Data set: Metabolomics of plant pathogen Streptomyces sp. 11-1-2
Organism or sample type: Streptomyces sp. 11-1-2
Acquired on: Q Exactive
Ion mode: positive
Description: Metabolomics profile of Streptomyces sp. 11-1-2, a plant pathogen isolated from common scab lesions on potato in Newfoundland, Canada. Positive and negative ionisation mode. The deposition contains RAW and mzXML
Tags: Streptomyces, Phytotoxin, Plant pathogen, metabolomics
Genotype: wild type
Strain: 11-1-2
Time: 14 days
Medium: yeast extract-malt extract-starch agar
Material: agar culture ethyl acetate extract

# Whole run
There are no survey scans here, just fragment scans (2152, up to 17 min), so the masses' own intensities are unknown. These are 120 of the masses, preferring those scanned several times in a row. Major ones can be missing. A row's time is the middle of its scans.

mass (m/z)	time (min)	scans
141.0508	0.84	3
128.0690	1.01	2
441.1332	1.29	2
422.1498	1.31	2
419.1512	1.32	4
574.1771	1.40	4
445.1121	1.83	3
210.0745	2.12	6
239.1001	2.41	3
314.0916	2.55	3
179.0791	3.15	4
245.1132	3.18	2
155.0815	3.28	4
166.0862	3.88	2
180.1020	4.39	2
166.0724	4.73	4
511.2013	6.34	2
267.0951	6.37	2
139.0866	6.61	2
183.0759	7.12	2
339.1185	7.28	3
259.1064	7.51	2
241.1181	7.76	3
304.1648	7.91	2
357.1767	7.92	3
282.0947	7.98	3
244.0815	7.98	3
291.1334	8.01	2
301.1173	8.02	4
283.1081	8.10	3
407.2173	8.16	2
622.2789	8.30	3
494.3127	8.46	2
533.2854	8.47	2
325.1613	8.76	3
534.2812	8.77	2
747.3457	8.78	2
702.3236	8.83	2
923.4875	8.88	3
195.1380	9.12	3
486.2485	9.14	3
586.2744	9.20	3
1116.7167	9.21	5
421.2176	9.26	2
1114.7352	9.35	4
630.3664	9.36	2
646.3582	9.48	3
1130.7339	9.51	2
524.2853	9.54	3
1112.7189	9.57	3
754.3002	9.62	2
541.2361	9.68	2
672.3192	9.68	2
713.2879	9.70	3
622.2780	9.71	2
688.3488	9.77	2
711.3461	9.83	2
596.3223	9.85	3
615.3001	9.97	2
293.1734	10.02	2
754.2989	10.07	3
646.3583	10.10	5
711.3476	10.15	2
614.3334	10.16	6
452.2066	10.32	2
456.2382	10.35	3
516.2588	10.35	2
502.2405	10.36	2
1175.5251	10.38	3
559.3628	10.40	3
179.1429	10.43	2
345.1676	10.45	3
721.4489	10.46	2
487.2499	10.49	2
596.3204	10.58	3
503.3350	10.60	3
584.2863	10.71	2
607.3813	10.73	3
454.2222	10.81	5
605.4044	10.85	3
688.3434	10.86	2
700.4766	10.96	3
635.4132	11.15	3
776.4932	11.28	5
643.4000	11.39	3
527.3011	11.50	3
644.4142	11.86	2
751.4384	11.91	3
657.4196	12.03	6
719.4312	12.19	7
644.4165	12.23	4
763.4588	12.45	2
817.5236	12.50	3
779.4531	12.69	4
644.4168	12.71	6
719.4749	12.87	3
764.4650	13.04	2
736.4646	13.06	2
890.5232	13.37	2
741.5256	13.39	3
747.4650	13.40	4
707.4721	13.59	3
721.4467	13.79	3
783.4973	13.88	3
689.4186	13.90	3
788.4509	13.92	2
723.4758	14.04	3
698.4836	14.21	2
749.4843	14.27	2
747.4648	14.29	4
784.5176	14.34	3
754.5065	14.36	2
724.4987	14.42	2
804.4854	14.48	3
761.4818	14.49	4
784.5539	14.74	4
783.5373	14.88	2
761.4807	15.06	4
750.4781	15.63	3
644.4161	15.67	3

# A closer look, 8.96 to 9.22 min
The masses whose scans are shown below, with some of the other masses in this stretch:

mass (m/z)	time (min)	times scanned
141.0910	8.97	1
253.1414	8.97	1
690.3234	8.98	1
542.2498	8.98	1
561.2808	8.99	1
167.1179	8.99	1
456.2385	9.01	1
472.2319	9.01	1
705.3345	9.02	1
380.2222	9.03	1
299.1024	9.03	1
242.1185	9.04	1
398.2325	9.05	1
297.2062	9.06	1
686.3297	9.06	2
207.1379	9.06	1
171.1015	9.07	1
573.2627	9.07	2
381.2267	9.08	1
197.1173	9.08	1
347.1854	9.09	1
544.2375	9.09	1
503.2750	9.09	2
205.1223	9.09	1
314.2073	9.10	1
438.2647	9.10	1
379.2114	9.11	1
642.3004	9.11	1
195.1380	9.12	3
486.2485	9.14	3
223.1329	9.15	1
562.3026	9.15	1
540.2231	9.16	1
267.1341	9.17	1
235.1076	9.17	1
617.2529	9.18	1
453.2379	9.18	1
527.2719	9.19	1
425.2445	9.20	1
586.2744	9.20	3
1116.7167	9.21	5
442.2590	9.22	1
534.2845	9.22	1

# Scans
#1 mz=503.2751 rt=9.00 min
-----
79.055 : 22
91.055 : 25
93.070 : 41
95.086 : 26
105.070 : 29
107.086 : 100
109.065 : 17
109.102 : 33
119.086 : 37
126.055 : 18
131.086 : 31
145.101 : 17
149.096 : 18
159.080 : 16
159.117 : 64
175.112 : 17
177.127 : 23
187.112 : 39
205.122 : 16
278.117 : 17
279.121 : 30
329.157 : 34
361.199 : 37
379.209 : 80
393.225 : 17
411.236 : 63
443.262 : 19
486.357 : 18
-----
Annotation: By mass alone: 159.117 C12H15+, 159.080 C11H11O+, 149.096 C10H13O+, 145.101 C11H13+, 131.086 C10H11+, 126.055 C6H8NO2+, 119.086 C9H11+, 109.102 C8H13+, 109.065 C7H9O+, 107.086 C8H11+, 105.070 C8H9+, 95.086 C7H11+, 93.070 C7H9+, 91.055 C7H7+, 79.055 C6H7+. Formula candidates: C23H45NaO8P+, score 0.34. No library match.

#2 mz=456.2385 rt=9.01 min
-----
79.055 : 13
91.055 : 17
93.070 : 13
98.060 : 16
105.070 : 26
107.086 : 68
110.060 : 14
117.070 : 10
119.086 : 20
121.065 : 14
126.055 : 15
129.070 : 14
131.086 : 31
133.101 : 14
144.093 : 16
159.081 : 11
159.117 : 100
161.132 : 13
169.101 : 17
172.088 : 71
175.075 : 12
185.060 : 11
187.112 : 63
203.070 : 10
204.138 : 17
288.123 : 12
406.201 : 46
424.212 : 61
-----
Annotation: Ion formula probably C26H34NO6+.
Possible structures for C26H33NO6 [M+H]+ (probability): COC1C=CC=CC=CCC(O)C(C)C(O)C(C)=CCCC2=CC(=O)C=C(NC(=O)C1)C2=O (19%); not listed (81%)
Peak assignments: 79.055 C6H7+; 91.055 C7H7+; 93.070 C7H9+; 98.060 C5H8NO+; 105.070 C8H9+; 107.086 C8H11+; 110.060 C6H8NO+; 117.070 C9H9+; 119.086 C9H11+; 121.065 C8H9O+; 126.055 C6H8NO2+; 129.070 C10H9+; 131.086 C10H11+; 133.101 C10H13+; 144.093 C11H12+•; 159.081 C11H11O+; 159.117 C12H15+; 161.132 C12H17+; 169.101 C13H13+; 172.088 C12H12O+•; 175.075 C11H11O2+; 185.060 C12H9O2+; 187.112 C13H15O+; 203.070 C12H11O3+; 204.138 C13H18NO+; 288.123 C16H18NO4+; 406.201 C25H28NO4+; 424.212 C25H30NO5+

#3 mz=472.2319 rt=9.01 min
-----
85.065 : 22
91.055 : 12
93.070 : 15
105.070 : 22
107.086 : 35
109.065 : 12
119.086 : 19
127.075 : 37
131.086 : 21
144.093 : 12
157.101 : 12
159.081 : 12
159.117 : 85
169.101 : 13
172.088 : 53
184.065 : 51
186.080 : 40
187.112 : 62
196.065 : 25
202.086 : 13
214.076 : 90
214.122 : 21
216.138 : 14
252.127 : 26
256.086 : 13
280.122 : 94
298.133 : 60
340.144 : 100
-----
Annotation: By mass alone: 169.101 C13H13+, 159.117 C12H15+, 157.101 C12H13+, 131.086 C10H11+, 127.075 C7H11O2+, 119.086 C9H11+, 109.065 C7H9O+, 107.086 C8H11+, 105.070 C8H9+, 93.070 C7H9+, 91.055 C7H7+, 85.065 C5H9O+. No confident formula. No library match.

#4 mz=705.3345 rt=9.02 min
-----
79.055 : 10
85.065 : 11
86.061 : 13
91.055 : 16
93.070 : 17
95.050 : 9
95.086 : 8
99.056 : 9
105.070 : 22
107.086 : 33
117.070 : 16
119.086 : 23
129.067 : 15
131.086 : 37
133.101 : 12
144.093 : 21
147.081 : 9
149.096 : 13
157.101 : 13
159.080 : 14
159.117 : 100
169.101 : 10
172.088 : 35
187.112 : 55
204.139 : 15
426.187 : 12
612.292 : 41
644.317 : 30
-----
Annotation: By mass alone: 169.101 C13H13+, 159.117 C12H15+, 159.080 C11H11O+, 157.101 C12H13+, 149.096 C10H13O+, 133.101 C10H13+, 131.086 C10H11+, 119.086 C9H11+, 117.070 C9H9+, 107.086 C8H11+, 105.070 C8H9+, 99.056 C4H7N2O+, 95.086 C7H11+, 95.050 C6H7O+, 93.070 C7H9+, 91.055 C7H7+. No confident formula. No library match.

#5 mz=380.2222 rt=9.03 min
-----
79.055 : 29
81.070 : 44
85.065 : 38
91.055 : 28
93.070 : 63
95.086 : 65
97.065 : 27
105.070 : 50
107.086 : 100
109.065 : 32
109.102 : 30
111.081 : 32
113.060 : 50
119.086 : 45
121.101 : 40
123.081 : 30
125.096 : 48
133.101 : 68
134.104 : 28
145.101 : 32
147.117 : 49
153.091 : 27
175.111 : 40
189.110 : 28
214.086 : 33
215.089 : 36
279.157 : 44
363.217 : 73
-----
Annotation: Ion formula probably C24H30NO3+. This ion alone may not settle the call.
Peak assignments: 79.055 C6H7+; 81.070 C6H9+; 85.065 C5H9O+; 91.055 C7H7+; 93.070 C7H9+; 95.086 C7H11+; 97.065 C6H9O+; 105.070 C8H9+; 107.086 C8H11+; 109.065 C7H9O+; 109.102 C8H13+; 111.081 C7H11O+; 113.060 C6H9O2+; 119.086 C9H11+; 121.101 C9H13+; 123.081 C8H11O+; 125.096 C8H13O+; 133.101 C10H13+; 145.101 C11H13+; 147.117 C11H15+; 153.091 C9H13O2+; 175.111 C12H15O+; 214.086 C13H12NO2+

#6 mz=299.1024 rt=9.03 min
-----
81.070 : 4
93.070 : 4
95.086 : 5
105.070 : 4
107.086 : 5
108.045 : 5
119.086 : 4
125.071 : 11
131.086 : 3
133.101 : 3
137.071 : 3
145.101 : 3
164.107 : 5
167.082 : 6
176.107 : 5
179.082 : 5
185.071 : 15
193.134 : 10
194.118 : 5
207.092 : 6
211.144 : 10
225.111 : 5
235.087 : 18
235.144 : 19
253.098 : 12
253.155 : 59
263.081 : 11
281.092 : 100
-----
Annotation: Ion formula probably C16H15N2O4+.
Possible structures for C16H14N2O4 [M+H]+ (probability): amlexanox, CC(C)c1ccc2oc3nc(N)c(C(=O)O)cc3c(=O)c2c1 (10%); not listed (90%)
Peak assignments: 105.070 C8H9+; 107.086 C8H11+; 108.045 C6H6NO+; 125.071 C6H9N2O+; 167.082 C8H11N2O2+; 179.082 C9H11N2O2+; 185.071 C11H9N2O+; 207.092 C14H11N2+; 235.087 C15H11N2O+; 253.098 C15H13N2O2+; 263.081 C16H11N2O2+; 281.092 C16H13N2O3+

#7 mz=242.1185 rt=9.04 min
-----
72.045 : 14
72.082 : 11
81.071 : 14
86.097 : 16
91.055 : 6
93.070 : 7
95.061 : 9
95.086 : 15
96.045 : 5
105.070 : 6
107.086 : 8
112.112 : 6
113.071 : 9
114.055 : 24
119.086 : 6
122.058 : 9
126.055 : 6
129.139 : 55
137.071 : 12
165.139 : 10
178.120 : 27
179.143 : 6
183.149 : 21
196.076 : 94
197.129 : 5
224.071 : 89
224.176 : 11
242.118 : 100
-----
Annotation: Precursor loses C2H6O to 196.076. By mass alone: 165.139 C10H17N2+, 119.086 C9H11+, 107.086 C8H11+, 105.070 C8H9+, 96.045 C5H6NO+, 95.086 C7H11+, 95.061 C5H7N2+, 93.070 C7H9+, 91.055 C7H7+, 86.097 C5H12N+. No confident formula. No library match.

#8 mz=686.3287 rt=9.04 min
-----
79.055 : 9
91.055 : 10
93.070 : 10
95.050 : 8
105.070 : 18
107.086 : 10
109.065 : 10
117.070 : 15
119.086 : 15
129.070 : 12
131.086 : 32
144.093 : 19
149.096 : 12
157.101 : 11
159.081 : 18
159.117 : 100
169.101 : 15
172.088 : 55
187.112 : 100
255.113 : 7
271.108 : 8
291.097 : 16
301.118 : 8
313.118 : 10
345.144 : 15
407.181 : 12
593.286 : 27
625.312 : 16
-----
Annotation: By mass alone: 169.101 C13H13+, 159.117 C12H15+, 157.101 C12H13+, 149.096 C10H13O+, 131.086 C10H11+, 129.070 C10H9+, 119.086 C9H11+, 117.070 C9H9+, 109.065 C7H9O+, 107.086 C8H11+, 105.070 C8H9+, 95.050 C6H7O+, 93.070 C7H9+, 91.055 C7H7+, 79.055 C6H7+. Formula candidates: C35H48N3O11+, score 0.17. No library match.

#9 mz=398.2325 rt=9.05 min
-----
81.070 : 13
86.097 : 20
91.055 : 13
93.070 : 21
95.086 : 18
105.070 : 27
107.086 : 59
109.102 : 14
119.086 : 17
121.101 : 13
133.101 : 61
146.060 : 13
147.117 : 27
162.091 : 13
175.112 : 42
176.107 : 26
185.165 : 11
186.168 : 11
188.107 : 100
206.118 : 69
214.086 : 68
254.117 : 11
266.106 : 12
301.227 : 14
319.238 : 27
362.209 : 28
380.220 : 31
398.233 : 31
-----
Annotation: Ion formula probably C24H32NO4+.
Peak assignments: 81.070 C6H9+; 86.097 C5H12N+; 91.055 C7H7+; 93.070 C7H9+; 95.086 C7H11+; 105.070 C8H9+; 107.086 C8H11+; 109.102 C8H13+; 119.086 C9H11+; 121.101 C9H13+; 133.101 C10H13+; 146.060 C9H8NO+; 147.117 C11H15+; 162.091 C10H12NO+; 175.112 C12H15O+; 176.107 C11H14NO+; 188.107 C12H14NO+; 206.118 C12H16NO2+; 214.086 C13H12NO2+; 254.117 C16H16NO2+; 398.233 C24H32NO4+ precursor

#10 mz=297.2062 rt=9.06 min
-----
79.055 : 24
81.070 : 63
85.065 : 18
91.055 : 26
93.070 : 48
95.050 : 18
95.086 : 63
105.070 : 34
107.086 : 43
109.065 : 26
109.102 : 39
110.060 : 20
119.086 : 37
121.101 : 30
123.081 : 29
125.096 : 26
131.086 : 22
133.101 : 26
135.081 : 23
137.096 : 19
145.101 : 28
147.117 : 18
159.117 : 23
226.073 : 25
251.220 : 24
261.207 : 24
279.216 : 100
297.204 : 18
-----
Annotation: Ion formula probably C17H29O4+. The call may need more than this one scan.
Peak assignments: 79.055 C6H7+; 81.070 C6H9+; 85.065 C5H9O+; 91.055 C7H7+; 93.070 C7H9+; 95.050 C6H7O+; 95.086 C7H11+; 105.070 C8H9+; 107.086 C8H11+; 109.065 C7H9O+; 109.102 C8H13+; 119.086 C9H11+; 121.101 C9H13+; 123.081 C8H11O+; 125.096 C8H13O+; 131.086 C10H11+; 133.101 C10H13+; 135.081 C9H11O+; 137.096 C9H13O+; 145.101 C11H13+; 147.117 C11H15+; 159.117 C12H15+; 297.204 C17H29O4+ precursor

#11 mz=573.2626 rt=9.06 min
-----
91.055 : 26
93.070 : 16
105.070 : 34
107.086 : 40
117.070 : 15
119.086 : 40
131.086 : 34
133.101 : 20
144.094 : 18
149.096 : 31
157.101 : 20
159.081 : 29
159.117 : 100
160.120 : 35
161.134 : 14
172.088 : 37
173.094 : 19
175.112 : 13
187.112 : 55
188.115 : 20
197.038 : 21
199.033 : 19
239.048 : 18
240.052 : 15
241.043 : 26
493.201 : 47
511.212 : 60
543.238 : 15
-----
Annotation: By mass alone: 159.117 C12H15+, 157.101 C12H13+, 149.096 C10H13O+, 133.101 C10H13+, 131.086 C10H11+, 119.086 C9H11+, 117.070 C9H9+, 107.086 C8H11+, 105.070 C8H9+, 93.070 C7H9+, 91.055 C7H7+. No confident formula. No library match.

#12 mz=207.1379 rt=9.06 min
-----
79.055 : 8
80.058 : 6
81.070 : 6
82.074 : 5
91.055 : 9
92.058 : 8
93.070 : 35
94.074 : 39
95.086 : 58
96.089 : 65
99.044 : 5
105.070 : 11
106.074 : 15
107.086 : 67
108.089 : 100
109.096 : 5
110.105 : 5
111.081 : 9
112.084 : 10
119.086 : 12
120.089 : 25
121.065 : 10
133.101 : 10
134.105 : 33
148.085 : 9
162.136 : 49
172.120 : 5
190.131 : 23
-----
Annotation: Ion C13H19O2+, likely [M+H]+ of C13H18O2; structure open. Much of the strong signal is not assigned to this ion.

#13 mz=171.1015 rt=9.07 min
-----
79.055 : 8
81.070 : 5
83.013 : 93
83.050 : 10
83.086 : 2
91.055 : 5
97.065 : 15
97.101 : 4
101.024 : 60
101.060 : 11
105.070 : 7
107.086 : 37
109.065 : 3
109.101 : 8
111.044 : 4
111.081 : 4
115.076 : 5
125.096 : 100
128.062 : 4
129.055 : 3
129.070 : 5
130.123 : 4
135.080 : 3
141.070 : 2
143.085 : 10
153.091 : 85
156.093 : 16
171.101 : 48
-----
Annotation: Composition C9H15O3+; not identified further.
Peak assignments: 79.055 C6H7+; 81.070 C6H9+; 83.013 C4H3O2+; 83.050 C5H7O+; 91.055 C7H7+; 97.065 C6H9O+; 97.101 C7H13+; 101.024 C4H5O3+; 101.060 C5H9O2+; 105.070 C8H9+; 107.086 C8H11+; 109.101 C8H13+; 111.044 C6H7O2+; 115.076 C6H11O2+; 125.096 C8H13O+; 153.091 C9H13O2+; 171.101 C9H15O3+ precursor

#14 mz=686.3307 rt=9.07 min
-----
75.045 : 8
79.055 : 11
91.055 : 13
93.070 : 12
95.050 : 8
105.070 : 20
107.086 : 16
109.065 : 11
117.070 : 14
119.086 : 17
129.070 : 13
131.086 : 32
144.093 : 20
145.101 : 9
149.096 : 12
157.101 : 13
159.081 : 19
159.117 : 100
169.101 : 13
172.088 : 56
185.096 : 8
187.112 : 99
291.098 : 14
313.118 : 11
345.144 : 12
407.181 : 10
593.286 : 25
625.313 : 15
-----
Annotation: By mass alone: 169.101 C13H13+, 159.117 C12H15+, 157.101 C12H13+, 149.096 C10H13O+, 145.101 C11H13+, 131.086 C10H11+, 129.070 C10H9+, 119.086 C9H11+, 117.070 C9H9+, 109.065 C7H9O+, 107.086 C8H11+, 105.070 C8H9+, 95.050 C6H7O+, 93.070 C7H9+, 91.055 C7H7+. No confident formula. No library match.

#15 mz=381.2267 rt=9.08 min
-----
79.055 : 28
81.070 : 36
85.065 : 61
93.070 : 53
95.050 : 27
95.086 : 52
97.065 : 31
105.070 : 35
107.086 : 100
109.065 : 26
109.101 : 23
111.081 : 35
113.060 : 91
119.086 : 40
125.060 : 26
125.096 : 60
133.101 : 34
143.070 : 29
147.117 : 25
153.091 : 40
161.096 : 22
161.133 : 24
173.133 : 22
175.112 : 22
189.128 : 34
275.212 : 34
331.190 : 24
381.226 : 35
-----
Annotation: Precursor ion composition C21H33O6+; no structure assigned.
Peak assignments: 79.055 C6H7+; 81.070 C6H9+; 85.065 C5H9O+; 93.070 C7H9+; 95.050 C6H7O+; 95.086 C7H11+; 97.065 C6H9O+; 105.070 C8H9+; 107.086 C8H11+; 109.065 C7H9O+; 109.101 C8H13+; 111.081 C7H11O+; 113.060 C6H9O2+; 119.086 C9H11+; 125.060 C7H9O2+; 125.096 C8H13O+; 133.101 C10H13+; 143.070 C7H11O3+; 147.117 C11H15+; 153.091 C9H13O2+; 161.096 C11H13O+; 161.133 C12H17+; 173.133 C13H17+; 175.112 C12H15O+; 189.128 C13H17O+; 381.226 C21H33O6+ precursor

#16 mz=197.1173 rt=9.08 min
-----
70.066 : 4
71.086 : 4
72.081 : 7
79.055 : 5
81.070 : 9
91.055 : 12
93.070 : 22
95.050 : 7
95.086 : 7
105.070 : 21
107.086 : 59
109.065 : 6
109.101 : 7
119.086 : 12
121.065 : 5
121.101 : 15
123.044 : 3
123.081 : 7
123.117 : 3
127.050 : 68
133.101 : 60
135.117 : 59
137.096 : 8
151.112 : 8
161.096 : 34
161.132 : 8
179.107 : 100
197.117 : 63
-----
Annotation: [M+H]+ of Loliolide (C11H16O3); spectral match. CC12CC(O)CC(C)(C)C1=CC(=O)O2. (Organoheterocyclic compounds > Benzofurans).
Peak assignments: 79.055 C6H7+; 81.070 C6H9+; 91.055 C7H7+; 93.070 C7H9+; 95.050 C6H7O+; 95.086 C7H11+; 105.070 C8H9+; 107.086 C8H11+; 109.065 C7H9O+; 109.101 C8H13+; 119.086 C9H11+; 121.065 C8H9O+; 123.044 C7H7O2+; 123.081 C8H11O+; 123.117 C9H15+; 133.101 C10H13+; 135.117 C10H15+; 137.096 C9H13O+; 151.112 C10H15O+; 161.096 C11H13O+; 179.107 C11H15O2+; 197.117 C11H17O3+ precursor

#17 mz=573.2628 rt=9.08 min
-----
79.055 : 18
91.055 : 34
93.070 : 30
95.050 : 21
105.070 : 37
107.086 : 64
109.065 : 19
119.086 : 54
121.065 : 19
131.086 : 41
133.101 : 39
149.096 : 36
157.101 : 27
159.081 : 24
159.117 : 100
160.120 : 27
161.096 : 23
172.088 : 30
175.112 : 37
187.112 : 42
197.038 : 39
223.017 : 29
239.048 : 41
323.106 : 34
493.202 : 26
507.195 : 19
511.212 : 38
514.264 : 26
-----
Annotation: By mass alone: 159.117 C12H15+, 157.101 C12H13+, 149.096 C10H13O+, 133.101 C10H13+, 131.086 C10H11+, 121.065 C8H9O+, 119.086 C9H11+, 109.065 C7H9O+, 107.086 C8H11+, 105.070 C8H9+, 95.050 C6H7O+, 93.070 C7H9+, 91.055 C7H7+. Formula candidates: C30H41N2O7S+, score 0.40. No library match.

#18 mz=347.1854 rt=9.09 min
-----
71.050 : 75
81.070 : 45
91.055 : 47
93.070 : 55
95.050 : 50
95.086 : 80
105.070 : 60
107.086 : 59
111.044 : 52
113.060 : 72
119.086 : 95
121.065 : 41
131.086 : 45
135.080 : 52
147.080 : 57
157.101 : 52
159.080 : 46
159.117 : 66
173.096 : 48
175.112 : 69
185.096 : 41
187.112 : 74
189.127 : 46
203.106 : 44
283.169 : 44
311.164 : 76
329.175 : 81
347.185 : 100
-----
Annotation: Composition C20H27O5+; not identified further.
Peak assignments: 71.050 C4H7O+; 81.070 C6H9+; 91.055 C7H7+; 93.070 C7H9+; 95.050 C6H7O+; 95.086 C7H11+; 105.070 C8H9+; 107.086 C8H11+; 111.044 C6H7O2+; 113.060 C6H9O2+; 119.086 C9H11+; 121.065 C8H9O+; 131.086 C10H11+; 135.080 C9H11O+; 147.080 C10H11O+; 157.101 C12H13+; 159.080 C11H11O+; 159.117 C12H15+; 173.096 C12H13O+; 175.112 C12H15O+; 185.096 C13H13O+; 187.112 C13H15O+; 189.127 C13H17O+; 203.106 C13H15O2+; 283.169 C19H23O2+; 311.164 C20H23O3+; 329.175 C20H25O4+; 347.185 C20H27O5+ precursor

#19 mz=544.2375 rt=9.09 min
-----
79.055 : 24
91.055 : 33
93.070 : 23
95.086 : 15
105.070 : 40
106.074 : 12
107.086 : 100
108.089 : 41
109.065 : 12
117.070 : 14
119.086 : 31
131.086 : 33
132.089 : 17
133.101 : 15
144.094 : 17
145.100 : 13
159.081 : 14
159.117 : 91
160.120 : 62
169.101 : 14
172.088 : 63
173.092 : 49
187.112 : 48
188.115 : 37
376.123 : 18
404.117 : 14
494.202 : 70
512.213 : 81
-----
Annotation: Precursor loses CH4O to 512.213. By mass alone: 173.092 C7H13N2O3+, 169.101 C13H13+, 159.117 C12H15+, 133.101 C10H13+, 131.086 C10H11+, 119.086 C9H11+, 117.070 C9H9+, 109.065 C7H9O+, 107.086 C8H11+, 105.070 C8H9+, 95.086 C7H11+, 93.070 C7H9+, 91.055 C7H7+. No confident formula. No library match.

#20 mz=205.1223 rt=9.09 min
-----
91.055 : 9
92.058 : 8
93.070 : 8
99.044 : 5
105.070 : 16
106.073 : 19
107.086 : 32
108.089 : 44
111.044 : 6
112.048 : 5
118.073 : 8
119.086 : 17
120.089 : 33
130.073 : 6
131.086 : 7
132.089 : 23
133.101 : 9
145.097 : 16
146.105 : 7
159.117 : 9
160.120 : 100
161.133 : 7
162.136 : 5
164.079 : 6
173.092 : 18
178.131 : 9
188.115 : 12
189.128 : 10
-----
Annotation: Composition C13H17O2+; not identified further. Much of the strong signal is not assigned to this ion.

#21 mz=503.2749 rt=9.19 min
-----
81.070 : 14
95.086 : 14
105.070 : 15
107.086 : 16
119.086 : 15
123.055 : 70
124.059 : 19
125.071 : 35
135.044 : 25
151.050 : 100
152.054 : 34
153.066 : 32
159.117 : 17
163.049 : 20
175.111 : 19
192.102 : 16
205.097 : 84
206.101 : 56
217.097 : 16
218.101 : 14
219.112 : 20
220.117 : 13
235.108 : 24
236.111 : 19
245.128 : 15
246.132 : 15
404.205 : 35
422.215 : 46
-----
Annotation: By mass alone: 153.066 C7H9N2O2+, 151.050 C7H7N2O2+, 125.071 C6H9N2O+, 123.055 C6H7N2O+, 119.086 C9H11+, 107.086 C8H11+, 105.070 C8H9+, 95.086 C7H11+, 81.070 C6H9+. No confident formula. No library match.

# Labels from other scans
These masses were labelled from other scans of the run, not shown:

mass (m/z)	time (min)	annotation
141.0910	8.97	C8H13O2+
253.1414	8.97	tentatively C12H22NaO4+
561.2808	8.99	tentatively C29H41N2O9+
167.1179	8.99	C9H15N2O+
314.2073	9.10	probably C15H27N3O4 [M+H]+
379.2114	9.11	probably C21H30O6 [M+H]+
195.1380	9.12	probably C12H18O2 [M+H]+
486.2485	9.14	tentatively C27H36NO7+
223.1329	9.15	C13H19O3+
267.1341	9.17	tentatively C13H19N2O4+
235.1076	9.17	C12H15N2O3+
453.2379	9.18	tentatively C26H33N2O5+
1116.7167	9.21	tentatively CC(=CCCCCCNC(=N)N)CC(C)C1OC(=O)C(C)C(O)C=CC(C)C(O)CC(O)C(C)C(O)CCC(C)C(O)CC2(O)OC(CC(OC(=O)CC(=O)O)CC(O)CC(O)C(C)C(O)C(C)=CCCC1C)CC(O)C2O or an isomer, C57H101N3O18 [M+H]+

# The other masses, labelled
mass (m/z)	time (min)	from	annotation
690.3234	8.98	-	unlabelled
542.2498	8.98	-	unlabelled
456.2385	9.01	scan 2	tentatively C26H34NO6+
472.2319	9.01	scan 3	unlabelled
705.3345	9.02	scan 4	unlabelled
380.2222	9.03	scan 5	tentatively C24H30NO3+
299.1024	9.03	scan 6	tentatively C16H15N2O4+
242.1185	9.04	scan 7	unlabelled
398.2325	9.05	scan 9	tentatively C24H32NO4+
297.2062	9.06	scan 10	tentatively C17H29O4+
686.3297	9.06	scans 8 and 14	unlabelled
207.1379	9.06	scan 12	probably C13H18O2 [M+H]+ (the spectrum may be mixed)
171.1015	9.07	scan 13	C9H15O3+
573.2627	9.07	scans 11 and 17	unlabelled
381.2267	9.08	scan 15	C21H33O6+
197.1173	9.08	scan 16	putatively Loliolide, C11H16O3 [M+H]+
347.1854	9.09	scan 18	C20H27O5+
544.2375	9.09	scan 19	unlabelled
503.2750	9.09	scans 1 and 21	unlabelled
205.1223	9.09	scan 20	probably C13H17O2+ (the spectrum may be mixed)
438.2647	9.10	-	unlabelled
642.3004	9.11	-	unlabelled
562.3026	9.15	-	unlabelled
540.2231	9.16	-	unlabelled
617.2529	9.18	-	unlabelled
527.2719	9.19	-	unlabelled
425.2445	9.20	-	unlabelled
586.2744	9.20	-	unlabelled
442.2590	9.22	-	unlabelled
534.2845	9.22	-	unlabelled